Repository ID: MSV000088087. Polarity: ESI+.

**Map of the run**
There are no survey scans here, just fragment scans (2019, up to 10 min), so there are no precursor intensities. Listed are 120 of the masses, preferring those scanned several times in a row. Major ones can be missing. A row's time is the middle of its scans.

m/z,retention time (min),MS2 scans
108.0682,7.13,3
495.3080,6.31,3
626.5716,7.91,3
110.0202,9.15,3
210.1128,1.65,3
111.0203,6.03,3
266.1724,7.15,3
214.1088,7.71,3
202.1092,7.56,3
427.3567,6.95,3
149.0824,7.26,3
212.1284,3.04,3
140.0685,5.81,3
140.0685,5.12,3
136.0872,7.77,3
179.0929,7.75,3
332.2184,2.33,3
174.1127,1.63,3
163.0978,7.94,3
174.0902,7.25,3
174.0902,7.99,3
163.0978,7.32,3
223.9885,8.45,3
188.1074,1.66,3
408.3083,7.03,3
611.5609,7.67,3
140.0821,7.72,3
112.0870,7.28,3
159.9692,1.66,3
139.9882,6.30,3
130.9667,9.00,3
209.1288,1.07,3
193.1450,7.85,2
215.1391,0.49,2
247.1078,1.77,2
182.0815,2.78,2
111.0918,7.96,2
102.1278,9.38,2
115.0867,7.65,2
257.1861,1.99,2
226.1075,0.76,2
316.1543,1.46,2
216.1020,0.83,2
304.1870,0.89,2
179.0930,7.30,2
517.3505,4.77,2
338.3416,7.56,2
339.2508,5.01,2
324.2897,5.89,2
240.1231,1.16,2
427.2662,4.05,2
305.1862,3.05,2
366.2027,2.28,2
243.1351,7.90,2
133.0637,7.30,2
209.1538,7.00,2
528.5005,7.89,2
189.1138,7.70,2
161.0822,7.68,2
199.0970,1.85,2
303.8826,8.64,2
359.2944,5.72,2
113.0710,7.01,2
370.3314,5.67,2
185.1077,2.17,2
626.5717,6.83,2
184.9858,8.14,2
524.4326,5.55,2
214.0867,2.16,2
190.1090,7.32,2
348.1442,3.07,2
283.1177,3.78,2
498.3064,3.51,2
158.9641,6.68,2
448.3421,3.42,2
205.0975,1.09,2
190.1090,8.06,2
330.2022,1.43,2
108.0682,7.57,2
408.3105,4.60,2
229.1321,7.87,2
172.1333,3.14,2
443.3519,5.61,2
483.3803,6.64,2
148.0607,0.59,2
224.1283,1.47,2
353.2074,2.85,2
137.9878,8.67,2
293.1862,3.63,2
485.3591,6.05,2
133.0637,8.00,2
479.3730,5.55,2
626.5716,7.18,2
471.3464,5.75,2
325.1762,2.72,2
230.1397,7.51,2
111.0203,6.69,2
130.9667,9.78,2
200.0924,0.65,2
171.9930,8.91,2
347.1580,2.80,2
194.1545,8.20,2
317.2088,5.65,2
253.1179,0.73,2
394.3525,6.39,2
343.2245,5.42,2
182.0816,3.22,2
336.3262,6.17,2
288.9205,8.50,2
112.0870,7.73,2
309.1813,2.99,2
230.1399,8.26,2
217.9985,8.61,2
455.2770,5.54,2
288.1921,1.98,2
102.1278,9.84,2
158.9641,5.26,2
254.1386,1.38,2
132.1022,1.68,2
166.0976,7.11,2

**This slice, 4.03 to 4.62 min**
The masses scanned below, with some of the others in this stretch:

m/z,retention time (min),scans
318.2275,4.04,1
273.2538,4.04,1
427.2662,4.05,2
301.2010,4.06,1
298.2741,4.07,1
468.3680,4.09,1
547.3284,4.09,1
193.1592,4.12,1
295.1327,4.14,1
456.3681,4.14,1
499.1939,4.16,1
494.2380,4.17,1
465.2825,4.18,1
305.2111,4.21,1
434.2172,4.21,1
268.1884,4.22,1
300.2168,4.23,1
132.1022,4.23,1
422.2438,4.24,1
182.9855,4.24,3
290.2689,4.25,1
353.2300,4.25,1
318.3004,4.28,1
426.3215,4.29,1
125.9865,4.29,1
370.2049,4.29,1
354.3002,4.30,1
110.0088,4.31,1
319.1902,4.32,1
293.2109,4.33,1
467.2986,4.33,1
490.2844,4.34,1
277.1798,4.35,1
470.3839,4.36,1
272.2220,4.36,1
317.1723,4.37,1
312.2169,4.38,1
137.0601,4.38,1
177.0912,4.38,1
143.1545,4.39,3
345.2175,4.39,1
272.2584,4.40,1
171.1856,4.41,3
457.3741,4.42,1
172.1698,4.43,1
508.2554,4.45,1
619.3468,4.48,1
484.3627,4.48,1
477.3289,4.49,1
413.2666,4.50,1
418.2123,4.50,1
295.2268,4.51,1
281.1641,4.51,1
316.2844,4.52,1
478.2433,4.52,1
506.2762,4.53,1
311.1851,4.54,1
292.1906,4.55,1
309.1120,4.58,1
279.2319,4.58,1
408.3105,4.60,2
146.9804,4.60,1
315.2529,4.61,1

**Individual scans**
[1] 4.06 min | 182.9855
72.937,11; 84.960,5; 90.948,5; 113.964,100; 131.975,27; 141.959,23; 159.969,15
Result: Likely inorganic or metal-containing ion. Confidence 0.80.

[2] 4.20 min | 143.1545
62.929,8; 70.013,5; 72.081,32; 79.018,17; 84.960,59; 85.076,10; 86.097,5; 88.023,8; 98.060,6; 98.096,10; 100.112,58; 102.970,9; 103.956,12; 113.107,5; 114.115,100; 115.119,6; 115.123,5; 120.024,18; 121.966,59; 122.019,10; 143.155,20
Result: Ion C8H19N2+, likely [M+H]+ of C8H18N2; structure open. Confidence 0.73.
Peak formulas, by exact mass:
- 72.081 C4H10N+ (loss of C4H9N)
- 85.076 C4H9N2+ (loss of C4H10)
- 86.097 C5H12N+ (loss of C3H7N)
- 98.096 C6H12N+ (loss of C2H7N)
- 100.112 C6H14N+ (loss of C2H5N)
- 113.107 C6H13N2+ (loss of C2H6)
- 115.123 C6H15N2+ (loss of C2H4)
- 143.155 precursor

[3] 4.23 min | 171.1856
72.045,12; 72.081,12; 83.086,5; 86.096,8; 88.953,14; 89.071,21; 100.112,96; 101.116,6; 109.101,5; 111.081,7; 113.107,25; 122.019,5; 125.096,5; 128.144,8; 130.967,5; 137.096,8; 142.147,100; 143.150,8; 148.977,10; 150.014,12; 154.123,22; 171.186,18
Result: Ion C10H23N2+, likely [M+H]+ of C10H22N2; structure open. Confidence 0.86.
Structure candidates for C10H22N2 [M+H]+, most likely first:
- N,N,N',N'-tetraethylethene-1,2-diamine, CCN(C=CN(CC)CC)CC, p=0.15
- none of these, p=0.85
Peak formulas, by exact mass:
- 72.081 C4H10N+ (loss of C6H13N)
- 83.086 C6H11+ (loss of C4H12N2)
- 86.096 C5H12N+ (loss of C5H11N)
- 100.112 C6H14N+ (loss of C4H9N)
- 113.107 C6H13N2+ (loss of C4H10)
- 128.144 C8H18N+ (loss of C2H5N)
- 171.186 precursor

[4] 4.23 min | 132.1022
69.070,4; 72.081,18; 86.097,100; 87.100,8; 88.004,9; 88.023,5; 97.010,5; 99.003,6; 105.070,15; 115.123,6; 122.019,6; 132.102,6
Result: [M+H]+ of C6H13NO2; a weak lead is Leucine, CC(C)CC(N)C(=O)O or something close to it. Confidence 0.69. Likely class: Carboxylic acids and derivatives.
Peak formulas, by exact mass:
- 69.070 C5H9+ (loss of CH5NO2)
- 72.081 C4H10N+ (loss of C2H4O2)
- 86.097 C5H12N+ (loss of CH2O2)
- 132.102 precursor

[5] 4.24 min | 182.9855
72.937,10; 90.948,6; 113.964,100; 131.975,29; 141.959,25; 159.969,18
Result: Likely inorganic or metal-containing ion. Confidence 0.80.

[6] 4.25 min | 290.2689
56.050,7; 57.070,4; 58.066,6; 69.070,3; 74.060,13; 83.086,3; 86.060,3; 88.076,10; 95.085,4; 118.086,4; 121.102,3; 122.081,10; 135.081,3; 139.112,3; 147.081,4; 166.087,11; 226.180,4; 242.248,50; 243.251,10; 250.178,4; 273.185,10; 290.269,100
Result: Tentative composition C16H36NO3+. Confidence 0.84.
Peak formulas, by exact mass:
- 56.050 C3H6N+
- 57.070 C4H9+
- 58.066 C3H8N+
- 69.070 C5H9+
- 74.060 C3H8NO+
- 83.086 C6H11+
- 86.060 C4H8NO+
- 88.076 C4H10NO+
- 95.085 C7H11+
- 118.086 C5H12NO2+
- 121.102 C9H13+
- 122.081 C4H12NO3+
- 139.112 C9H15O+
- 242.248 C15H32NO+ (loss of CH4O2)
- 290.269 precursor

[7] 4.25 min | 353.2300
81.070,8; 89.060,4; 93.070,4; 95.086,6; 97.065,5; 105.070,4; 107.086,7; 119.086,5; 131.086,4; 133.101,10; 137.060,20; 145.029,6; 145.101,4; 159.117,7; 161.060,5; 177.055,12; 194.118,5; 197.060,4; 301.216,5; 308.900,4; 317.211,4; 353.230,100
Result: Tentative composition C18H34NaO5+. A better scan would help confirm this. Confidence 0.74.
Peak formulas, by exact mass:
- 81.070 C6H9+
- 93.070 C7H9+
- 95.086 C7H11+
- 97.065 C6H9O+
- 105.070 C8H9+
- 107.086 C8H11+
- 119.086 C9H11+
- 131.086 C10H11+
- 133.101 C10H13+
- 137.060 C8H9O2+
- 145.101 C11H13+
- 159.117 C12H15+
- 353.230 precursor

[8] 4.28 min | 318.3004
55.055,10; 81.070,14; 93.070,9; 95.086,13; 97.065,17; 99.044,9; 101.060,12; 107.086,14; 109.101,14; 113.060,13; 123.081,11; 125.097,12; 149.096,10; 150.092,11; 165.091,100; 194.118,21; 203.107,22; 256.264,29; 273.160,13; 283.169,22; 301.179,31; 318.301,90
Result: Tentative composition C18H40NO3+.

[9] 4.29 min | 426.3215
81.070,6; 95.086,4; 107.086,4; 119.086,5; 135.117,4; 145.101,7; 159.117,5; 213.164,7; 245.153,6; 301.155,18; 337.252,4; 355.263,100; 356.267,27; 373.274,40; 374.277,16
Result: Neutral formula C24H40O5 ([M+NH4]+); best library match cholic acid, SMILES OC(=O)CCC(C)C1CCC2C3C(O)CC4CC(O)CCC4(C)C3CC(O)C12C. Compound class: Steroids and steroid derivatives.
Peak formulas, by exact mass:
- 81.070 C6H9+
- 95.086 C7H11+
- 107.086 C8H11+
- 119.086 C9H11+
- 135.117 C10H15+
- 145.101 C11H13+
- 159.117 C12H15+
- 213.164 C16H21+
- 337.252 C24H33O+
- 355.263 C24H35O2+
- 373.274 C24H37O3+ (loss of 2 H2O + NH3)

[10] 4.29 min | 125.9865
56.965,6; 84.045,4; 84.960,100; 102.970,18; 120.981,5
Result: Reads as calcium adduct ion (CaC3H4NO2+). Confidence 0.65.

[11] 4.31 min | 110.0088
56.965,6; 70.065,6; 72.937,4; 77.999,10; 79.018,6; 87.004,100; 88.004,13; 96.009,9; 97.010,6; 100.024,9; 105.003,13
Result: Reads as magnesium adduct ion (MgC3H4NO2+). Confidence 0.94.

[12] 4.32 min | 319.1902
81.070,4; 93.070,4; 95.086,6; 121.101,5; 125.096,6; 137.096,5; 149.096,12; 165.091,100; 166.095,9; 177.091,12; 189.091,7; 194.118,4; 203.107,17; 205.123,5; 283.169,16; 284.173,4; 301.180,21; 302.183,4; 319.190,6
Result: The ion is C19H27O4+. Confidence 1.00.
Peak formulas, by exact mass:
- 81.070 C6H9+
- 93.070 C7H9+
- 95.086 C7H11+
- 121.101 C9H13+
- 125.096 C8H13O+
- 137.096 C9H13O+
- 149.096 C10H13O+
- 165.091 C10H13O2+
- 177.091 C11H13O2+
- 189.091 C12H13O2+
- 203.107 C13H15O2+
- 205.123 C13H17O2+
- 283.169 C19H23O2+ (loss of 2 H2O)
- 301.180 C19H25O3+ (loss of H2O)
- 319.190 precursor

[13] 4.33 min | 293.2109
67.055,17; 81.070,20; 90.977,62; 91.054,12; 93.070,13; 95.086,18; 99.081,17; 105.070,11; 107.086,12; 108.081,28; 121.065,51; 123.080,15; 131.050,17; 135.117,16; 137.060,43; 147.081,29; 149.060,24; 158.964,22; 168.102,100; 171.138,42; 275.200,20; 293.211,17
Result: Tentative composition C18H29O3+. Confidence 0.85.
Peak formulas, by exact mass:
- 67.055 C5H7+
- 81.070 C6H9+
- 91.054 C7H7+
- 93.070 C7H9+
- 95.086 C7H11+
- 99.081 C6H11O+
- 105.070 C8H9+
- 107.086 C8H11+
- 121.065 C8H9O+
- 123.080 C8H11O+
- 131.050 C9H7O+
- 135.117 C10H15+
- 137.060 C8H9O2+
- 147.081 C10H11O+
- 149.060 C9H9O2+
- 171.138 C10H19O2+
- 275.200 C18H27O2+ (loss of H2O)
- 293.211 precursor

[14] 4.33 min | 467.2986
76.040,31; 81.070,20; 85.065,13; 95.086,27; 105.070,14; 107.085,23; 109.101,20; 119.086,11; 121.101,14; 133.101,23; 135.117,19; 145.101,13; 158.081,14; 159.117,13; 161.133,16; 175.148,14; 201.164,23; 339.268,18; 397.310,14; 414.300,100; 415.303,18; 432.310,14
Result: Fragments with one fitting formula: 161.133 C12H17+, 159.117 C12H15+, 158.081 C7H12NO3+, 145.101 C11H13+, 135.117 C10H15+, 133.101 C10H13+, 121.101 C9H13+, 119.086 C9H11+, 109.101 C8H13+, 107.085 C8H11+, 105.070 C8H9+, 95.086 C7H11+, 85.065 C5H9O+, 81.070 C6H9+, 76.040 C2H6NO2+.

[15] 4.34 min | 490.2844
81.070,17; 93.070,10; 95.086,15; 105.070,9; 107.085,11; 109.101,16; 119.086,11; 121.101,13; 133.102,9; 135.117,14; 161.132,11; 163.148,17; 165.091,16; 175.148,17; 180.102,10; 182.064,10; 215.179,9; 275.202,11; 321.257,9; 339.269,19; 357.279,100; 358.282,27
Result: Tentative composition C24H44NO7S+. Confidence 0.80.
Peak formulas, by exact mass:
- 81.070 C6H9+
- 93.070 C7H9+
- 95.086 C7H11+
- 105.070 C8H9+
- 107.085 C8H11+
- 109.101 C8H13+
- 119.086 C9H11+
- 121.101 C9H13+
- 133.102 C10H13+
- 135.117 C10H15+
- 161.132 C12H17+
- 163.148 C12H19+
- 165.091 C10H13O2+
- 175.148 C13H19+
- 180.102 C10H14NO2+
- 182.064 C9H12NOS+
- 215.179 C16H23+
- 275.202 C18H27O2+

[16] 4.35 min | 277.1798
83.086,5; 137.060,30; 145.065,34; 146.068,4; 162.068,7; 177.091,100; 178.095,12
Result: Putatively 6-Gingerol (C17H26O4, [M+H-H2O]+): CCCCCC(O)CC(=O)CCc1ccc(O)c(OC)c1. Compound class: Benzenoids > Phenols.
Peak formulas, by exact mass:
- 83.086 C6H11+
- 137.060 C8H9O2+
- 145.065 C10H9O+
- 177.091 C11H13O2+

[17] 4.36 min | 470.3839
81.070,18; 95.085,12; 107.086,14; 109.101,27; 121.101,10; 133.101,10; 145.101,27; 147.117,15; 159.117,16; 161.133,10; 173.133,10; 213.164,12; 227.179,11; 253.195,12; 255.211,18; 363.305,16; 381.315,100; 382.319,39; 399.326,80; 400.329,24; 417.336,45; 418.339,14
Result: Ion C27H52NO5+, likely [M+NH4]+ of C27H48O5; structure open. Confidence 0.99. Likely class: Steroids and steroid derivatives.
Structure candidates for C27H48O5 [M+NH4]+, most likely first:
- 5beta-Bufol, CC(CCCC(C)(O)CO)C1CCC2C3C(O)CC4CC(O)CCC4(C)C3CC(O)C12C, p=0.14
- 5b-Cholestane-3a,7a,12a,24,25-pentol, CC(CCC(O)C(C)(C)O)C1CCC2C3C(O)CC4CC(O)CCC4(C)C3CC(O)C12C, p=0.08
- 5b-Cholestane-3a,7a,12a,23R,25-pentol, CC(CC(O)CC(C)(C)O)C1CCC2C3C(O)CC4CC(O)CCC4(C)C3CC(O)C12C, p=0.05
- 5beta-cholestane-3alpha,7alpha,12alpha,24,26-pentol, CC(CO)C(O)CCC(C)C1CCC2C3C(O)CC4CC(O)CCC4(C)C3CC(O)C12C, p=0.04
- none of these, p=0.69
Peak formulas, by exact mass:
- 81.070 C6H9+
- 95.085 C7H11+
- 107.086 C8H11+
- 109.101 C8H13+
- 121.101 C9H13+
- 133.101 C10H13+
- 145.101 C11H13+
- 147.117 C11H15+
- 159.117 C12H15+
- 161.133 C12H17+
- 173.133 C13H17+
- 213.164 C16H21+
- 227.179 C17H23+
- 253.195 C19H25+
- 255.211 C19H27+
- 381.315 C27H41O+
- 399.326 C27H43O2+
- 417.336 C27H45O3+ (loss of 2 H2O + NH3)

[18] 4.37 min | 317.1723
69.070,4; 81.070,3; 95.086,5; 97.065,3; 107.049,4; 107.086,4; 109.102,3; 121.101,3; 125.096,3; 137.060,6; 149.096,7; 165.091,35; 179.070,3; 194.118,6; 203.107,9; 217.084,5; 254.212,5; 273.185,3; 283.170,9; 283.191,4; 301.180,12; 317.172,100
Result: Tentative composition C17H26NaO4+. Confidence 0.84.
Structure candidates for C17H26O4 [M+Na]+, most likely first:
- Embelin, CCCCCCCCCCCC1=C(O)C(=O)C=C(O)C1=O, p=0.36
- CCC(C)COc1cc(CCCOC(C)=O)cc(OC)c1, p=0.06
- none of these, p=0.58
Peak formulas, by exact mass:
- 69.070 C5H9+
- 81.070 C6H9+
- 95.086 C7H11+
- 97.065 C6H9O+
- 107.049 C7H7O+
- 107.086 C8H11+
- 109.102 C8H13+
- 121.101 C9H13+
- 125.096 C8H13O+
- 137.060 C8H9O2+
- 149.096 C10H13O+
- 165.091 C10H13O2+
- 179.070 C10H11O3+
- 203.107 C13H15O2+
- 217.084 C11H14NaO3+
- 317.172 precursor

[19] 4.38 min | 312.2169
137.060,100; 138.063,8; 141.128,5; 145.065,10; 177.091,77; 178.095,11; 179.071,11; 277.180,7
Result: Elutes with scan 16, and the two masses fit one molecule, C17H26O4, as [M+H-H2O]+ there and [M+NH4]+ here. Level 3: C17H26O4 | [M+NH4]+ | 6-Gingerol or isomer | CCCCCC(O)CC(=O)CCc1ccc(O)c(OC)c1. Compound class: Benzenoids > Phenols.
Peak formulas, by exact mass:
- 137.060 C8H9O2+
- 145.065 C10H9O+

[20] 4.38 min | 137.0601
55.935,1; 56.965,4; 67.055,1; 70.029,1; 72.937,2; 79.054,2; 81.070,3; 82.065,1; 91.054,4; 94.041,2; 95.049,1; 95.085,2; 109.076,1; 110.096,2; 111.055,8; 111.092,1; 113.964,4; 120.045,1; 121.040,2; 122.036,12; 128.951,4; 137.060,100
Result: Tentative composition C8H9O2+.

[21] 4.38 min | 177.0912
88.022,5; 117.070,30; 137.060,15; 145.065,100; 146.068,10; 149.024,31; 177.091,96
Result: The ion is C11H13O2+. Confidence 1.00.
Peak formulas, by exact mass:
- 117.070 C9H9+ (loss of C2H4O2)
- 137.060 C8H9O2+ (loss of C3H4)
- 145.065 C10H9O+ (loss of CH4O)
- 177.091 precursor

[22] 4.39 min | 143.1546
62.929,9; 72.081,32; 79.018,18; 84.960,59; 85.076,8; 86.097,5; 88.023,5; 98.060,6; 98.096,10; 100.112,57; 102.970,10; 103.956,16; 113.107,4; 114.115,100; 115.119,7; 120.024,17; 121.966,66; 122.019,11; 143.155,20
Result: Ion C8H19N2+, likely [M+H]+ of C8H18N2; structure open. Confidence 0.73.
Peak formulas, by exact mass:
- 72.081 C4H10N+ (loss of C4H9N)
- 85.076 C4H9N2+ (loss of C4H10)
- 86.097 C5H12N+ (loss of C3H7N)
- 98.096 C6H12N+ (loss of C2H7N)
- 100.112 C6H14N+ (loss of C2H5N)
- 113.107 C6H13N2+ (loss of C2H6)
- 143.155 precursor

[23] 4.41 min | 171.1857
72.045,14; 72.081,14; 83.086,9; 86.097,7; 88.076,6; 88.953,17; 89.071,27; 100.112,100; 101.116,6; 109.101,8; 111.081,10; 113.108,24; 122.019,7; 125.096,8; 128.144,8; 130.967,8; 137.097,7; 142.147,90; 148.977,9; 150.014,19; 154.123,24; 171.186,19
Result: Ion C10H23N2+, likely [M+H]+ of C10H22N2; structure open. Confidence 0.86.
Structure candidates for C10H22N2 [M+H]+, most likely first:
- N,N,N',N'-tetraethylethene-1,2-diamine, CCN(C=CN(CC)CC)CC, p=0.14
- none of these, p=0.86
Peak formulas, by exact mass:
- 72.081 C4H10N+ (loss of C6H13N)
- 83.086 C6H11+ (loss of C4H12N2)
- 86.097 C5H12N+ (loss of C5H11N)
- 100.112 C6H14N+ (loss of C4H9N)
- 113.108 C6H13N2+ (loss of C4H10)
- 128.144 C8H18N+ (loss of C2H5N)
- 171.186 precursor

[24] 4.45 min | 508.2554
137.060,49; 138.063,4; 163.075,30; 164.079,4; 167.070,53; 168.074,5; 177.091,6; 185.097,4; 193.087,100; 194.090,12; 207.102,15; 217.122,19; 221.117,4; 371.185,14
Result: Tentatively COc1cc(CCC(CC(CCc2cc(OC)c(O)c(OC)c2)OC(C)=O)OC(C)=O)ccc1O (C26H34O9, [M+NH4]+). Confidence 0.55.
Structure candidates for C26H34O9 [M+NH4]+, most likely first:
- COc1cc(CCC(CC(CCc2cc(OC)c(O)c(OC)c2)OC(C)=O)OC(C)=O)ccc1O, p=0.55
- none of these, p=0.45
Peak formulas, by exact mass:
- 137.060 C8H9O2+
- 163.075 C10H11O2+
- 167.070 C9H11O3+
- 177.091 C11H13O2+
- 185.097 C13H13O+
- 193.087 C11H13O3+
- 207.102 C12H15O3+
- 217.122 C14H17O2+
- 221.117 C13H17O3+
- 371.185 C22H27O5+

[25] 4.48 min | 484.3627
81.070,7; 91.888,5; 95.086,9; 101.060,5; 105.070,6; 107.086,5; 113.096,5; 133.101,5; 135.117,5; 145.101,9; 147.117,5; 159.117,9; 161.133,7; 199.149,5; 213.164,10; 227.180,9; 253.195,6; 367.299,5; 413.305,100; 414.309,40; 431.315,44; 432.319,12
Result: Ion C27H50NO6+, likely [M+NH4]+ of C27H46O6; structure open. Confidence 0.97. Likely class: Steroids and steroid derivatives.
Structure candidates for C27H46O6 [M+NH4]+, most likely first:
- CC(CCC(O)C(C)C(=O)O)C1CCC2C3C(O)CC4CC(O)CCC4(C)C3CC(O)C12C, p=0.13
- CC(CCCC(C)(O)C(=O)O)C1CCC2C3C(O)CC4CC(O)CCC4(C)C3CC(O)C12C, p=0.11
- CC(CCC(O)C(C)C(=O)O)C1C(O)CC2C3C(O)CC4CC(O)CCC4(C)C3CCC21C, p=0.03
- none of these, p=0.73
Peak formulas, by exact mass:
- 81.070 C6H9+
- 95.086 C7H11+
- 101.060 C5H9O2+
- 105.070 C8H9+
- 107.086 C8H11+
- 113.096 C7H13O+
- 133.101 C10H13+
- 135.117 C10H15+
- 145.101 C11H13+
- 147.117 C11H15+
- 159.117 C12H15+
- 161.133 C12H17+
- 199.149 C15H19+
- 213.164 C16H21+
- 227.180 C17H23+
- 253.195 C19H25+
- 367.299 C26H39O+
- 413.305 C27H41O3+
- 431.315 C27H43O4+ (loss of 2 H2O + NH3)

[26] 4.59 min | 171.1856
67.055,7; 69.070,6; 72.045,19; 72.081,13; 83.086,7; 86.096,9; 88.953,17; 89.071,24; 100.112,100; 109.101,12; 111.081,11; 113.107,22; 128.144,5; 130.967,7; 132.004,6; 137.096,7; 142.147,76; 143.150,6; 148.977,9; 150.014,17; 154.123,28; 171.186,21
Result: Ion C10H23N2+, likely [M+H]+ of C10H22N2; structure open. Confidence 0.82.
Peak formulas, by exact mass:
- 67.055 C5H7+
- 69.070 C5H9+
- 72.081 C4H10N+ (loss of C6H13N)
- 83.086 C6H11+ (loss of C4H12N2)
- 86.096 C5H12N+ (loss of C5H11N)
- 100.112 C6H14N+ (loss of C4H9N)
- 113.107 C6H13N2+ (loss of C4H10)
- 128.144 C8H18N+ (loss of C2H5N)
- 171.186 precursor

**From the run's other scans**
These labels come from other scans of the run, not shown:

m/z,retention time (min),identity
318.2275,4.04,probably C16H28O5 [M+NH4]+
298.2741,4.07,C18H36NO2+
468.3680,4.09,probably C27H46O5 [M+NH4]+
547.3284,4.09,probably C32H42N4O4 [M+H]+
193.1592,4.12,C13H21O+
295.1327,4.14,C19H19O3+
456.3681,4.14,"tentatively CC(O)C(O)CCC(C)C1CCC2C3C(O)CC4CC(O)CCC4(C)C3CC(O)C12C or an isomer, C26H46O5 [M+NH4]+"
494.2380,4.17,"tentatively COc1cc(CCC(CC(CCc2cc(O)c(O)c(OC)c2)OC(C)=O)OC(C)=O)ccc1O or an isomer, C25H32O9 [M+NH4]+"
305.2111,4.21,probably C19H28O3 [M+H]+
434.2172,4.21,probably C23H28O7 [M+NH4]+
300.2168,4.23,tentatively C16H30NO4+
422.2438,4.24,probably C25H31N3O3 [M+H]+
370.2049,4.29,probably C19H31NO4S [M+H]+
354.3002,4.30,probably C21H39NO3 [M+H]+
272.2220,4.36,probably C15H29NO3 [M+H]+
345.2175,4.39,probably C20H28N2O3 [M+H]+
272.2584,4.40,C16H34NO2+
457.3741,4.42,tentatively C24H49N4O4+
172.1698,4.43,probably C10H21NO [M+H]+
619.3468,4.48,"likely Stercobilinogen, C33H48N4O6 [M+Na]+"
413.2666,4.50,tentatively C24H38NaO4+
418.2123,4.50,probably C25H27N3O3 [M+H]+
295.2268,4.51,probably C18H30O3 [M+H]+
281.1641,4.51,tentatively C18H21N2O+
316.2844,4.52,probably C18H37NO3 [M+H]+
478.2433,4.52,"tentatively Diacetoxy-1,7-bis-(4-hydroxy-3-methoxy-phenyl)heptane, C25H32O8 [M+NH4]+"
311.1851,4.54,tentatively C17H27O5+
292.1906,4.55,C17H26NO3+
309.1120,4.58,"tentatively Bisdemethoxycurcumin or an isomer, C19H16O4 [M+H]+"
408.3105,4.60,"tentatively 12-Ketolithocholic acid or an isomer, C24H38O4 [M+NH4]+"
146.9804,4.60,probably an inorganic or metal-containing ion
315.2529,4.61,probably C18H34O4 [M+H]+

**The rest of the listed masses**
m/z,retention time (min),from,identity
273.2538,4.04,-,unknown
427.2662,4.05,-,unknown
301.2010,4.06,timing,probably [M+H]+ of the molecule that gives 318.2275 (C16H28O5)
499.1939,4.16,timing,probably [M+Na]+ of the molecule that gives 494.2380 (C25H32O9)
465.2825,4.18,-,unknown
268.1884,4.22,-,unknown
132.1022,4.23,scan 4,"tentatively Leucine or an isomer, C6H13NO2 [M+H]+"
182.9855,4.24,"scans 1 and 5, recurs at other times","probably an inorganic or metal-containing ion (perhaps background, or a peak's tail)"
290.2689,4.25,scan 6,tentatively C16H36NO3+
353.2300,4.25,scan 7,tentatively C18H34NaO5+
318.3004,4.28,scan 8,tentatively C18H40NO3+
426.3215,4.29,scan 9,"putatively cholic acid, C24H40O5 [M+NH4]+"
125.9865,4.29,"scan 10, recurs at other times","probably a calcium adduct ion (perhaps background, or a peak's tail)"
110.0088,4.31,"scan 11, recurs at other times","probably a magnesium adduct ion (perhaps background, or a peak's tail)"
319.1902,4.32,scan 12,C19H27O4+
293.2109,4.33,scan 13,tentatively C18H29O3+
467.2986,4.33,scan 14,unknown
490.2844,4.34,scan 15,tentatively C24H44NO7S+
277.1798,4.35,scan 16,"putatively 6-Gingerol, C17H26O4 [M+H-H2O]+"
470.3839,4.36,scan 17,probably C27H48O5 [M+NH4]+
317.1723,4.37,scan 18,tentatively C17H26NaO4+
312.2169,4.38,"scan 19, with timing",probably [M+NH4]+ of the molecule that gives 277.1798 (putatively 6-Gingerol)
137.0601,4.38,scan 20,tentatively C8H9O2+
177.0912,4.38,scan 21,C11H13O2+
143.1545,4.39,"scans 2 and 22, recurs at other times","probably C8H18N2 [M+H]+ (perhaps background, or a peak's tail)"
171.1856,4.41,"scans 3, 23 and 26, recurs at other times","probably C10H22N2 [M+H]+ (perhaps background, or a peak's tail)"
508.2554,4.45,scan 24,"tentatively COc1cc(CCC(CC(CCc2cc(OC)c(O)c(OC)c2)OC(C)=O)OC(C)=O)ccc1O, C26H34O9 [M+NH4]+"
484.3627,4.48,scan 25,probably C27H46O6 [M+NH4]+
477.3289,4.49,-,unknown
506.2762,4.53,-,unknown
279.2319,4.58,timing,probably [M+H-2H2O]+ of the molecule that gives 315.2529 (C18H34O4)

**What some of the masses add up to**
- At 4.04 min, 2 masses probably come from one molecule, C16H28O5: 318.2275 [M+NH4]+ and 301.2010 [M+H]+.
- At 4.17 min, 2 masses probably come from one molecule, tentatively COc1cc(CCC(CC(CCc2cc(O)c(O)c(OC)c2)OC(C)=O)OC(C)=O)ccc1O or an isomer (C25H32O9): 494.2380 [M+NH4]+ and 499.1939 [M+Na]+.
- At 4.35 min, 2 masses probably come from one molecule, putatively 6-Gingerol (C17H26O4): 277.1798 [M+H-H2O]+ and 312.2169 [M+NH4]+.
- At 4.61 min, 2 masses probably come from one molecule, C18H34O4: 315.2529 [M+H]+ and 279.2319 [M+H-2H2O]+.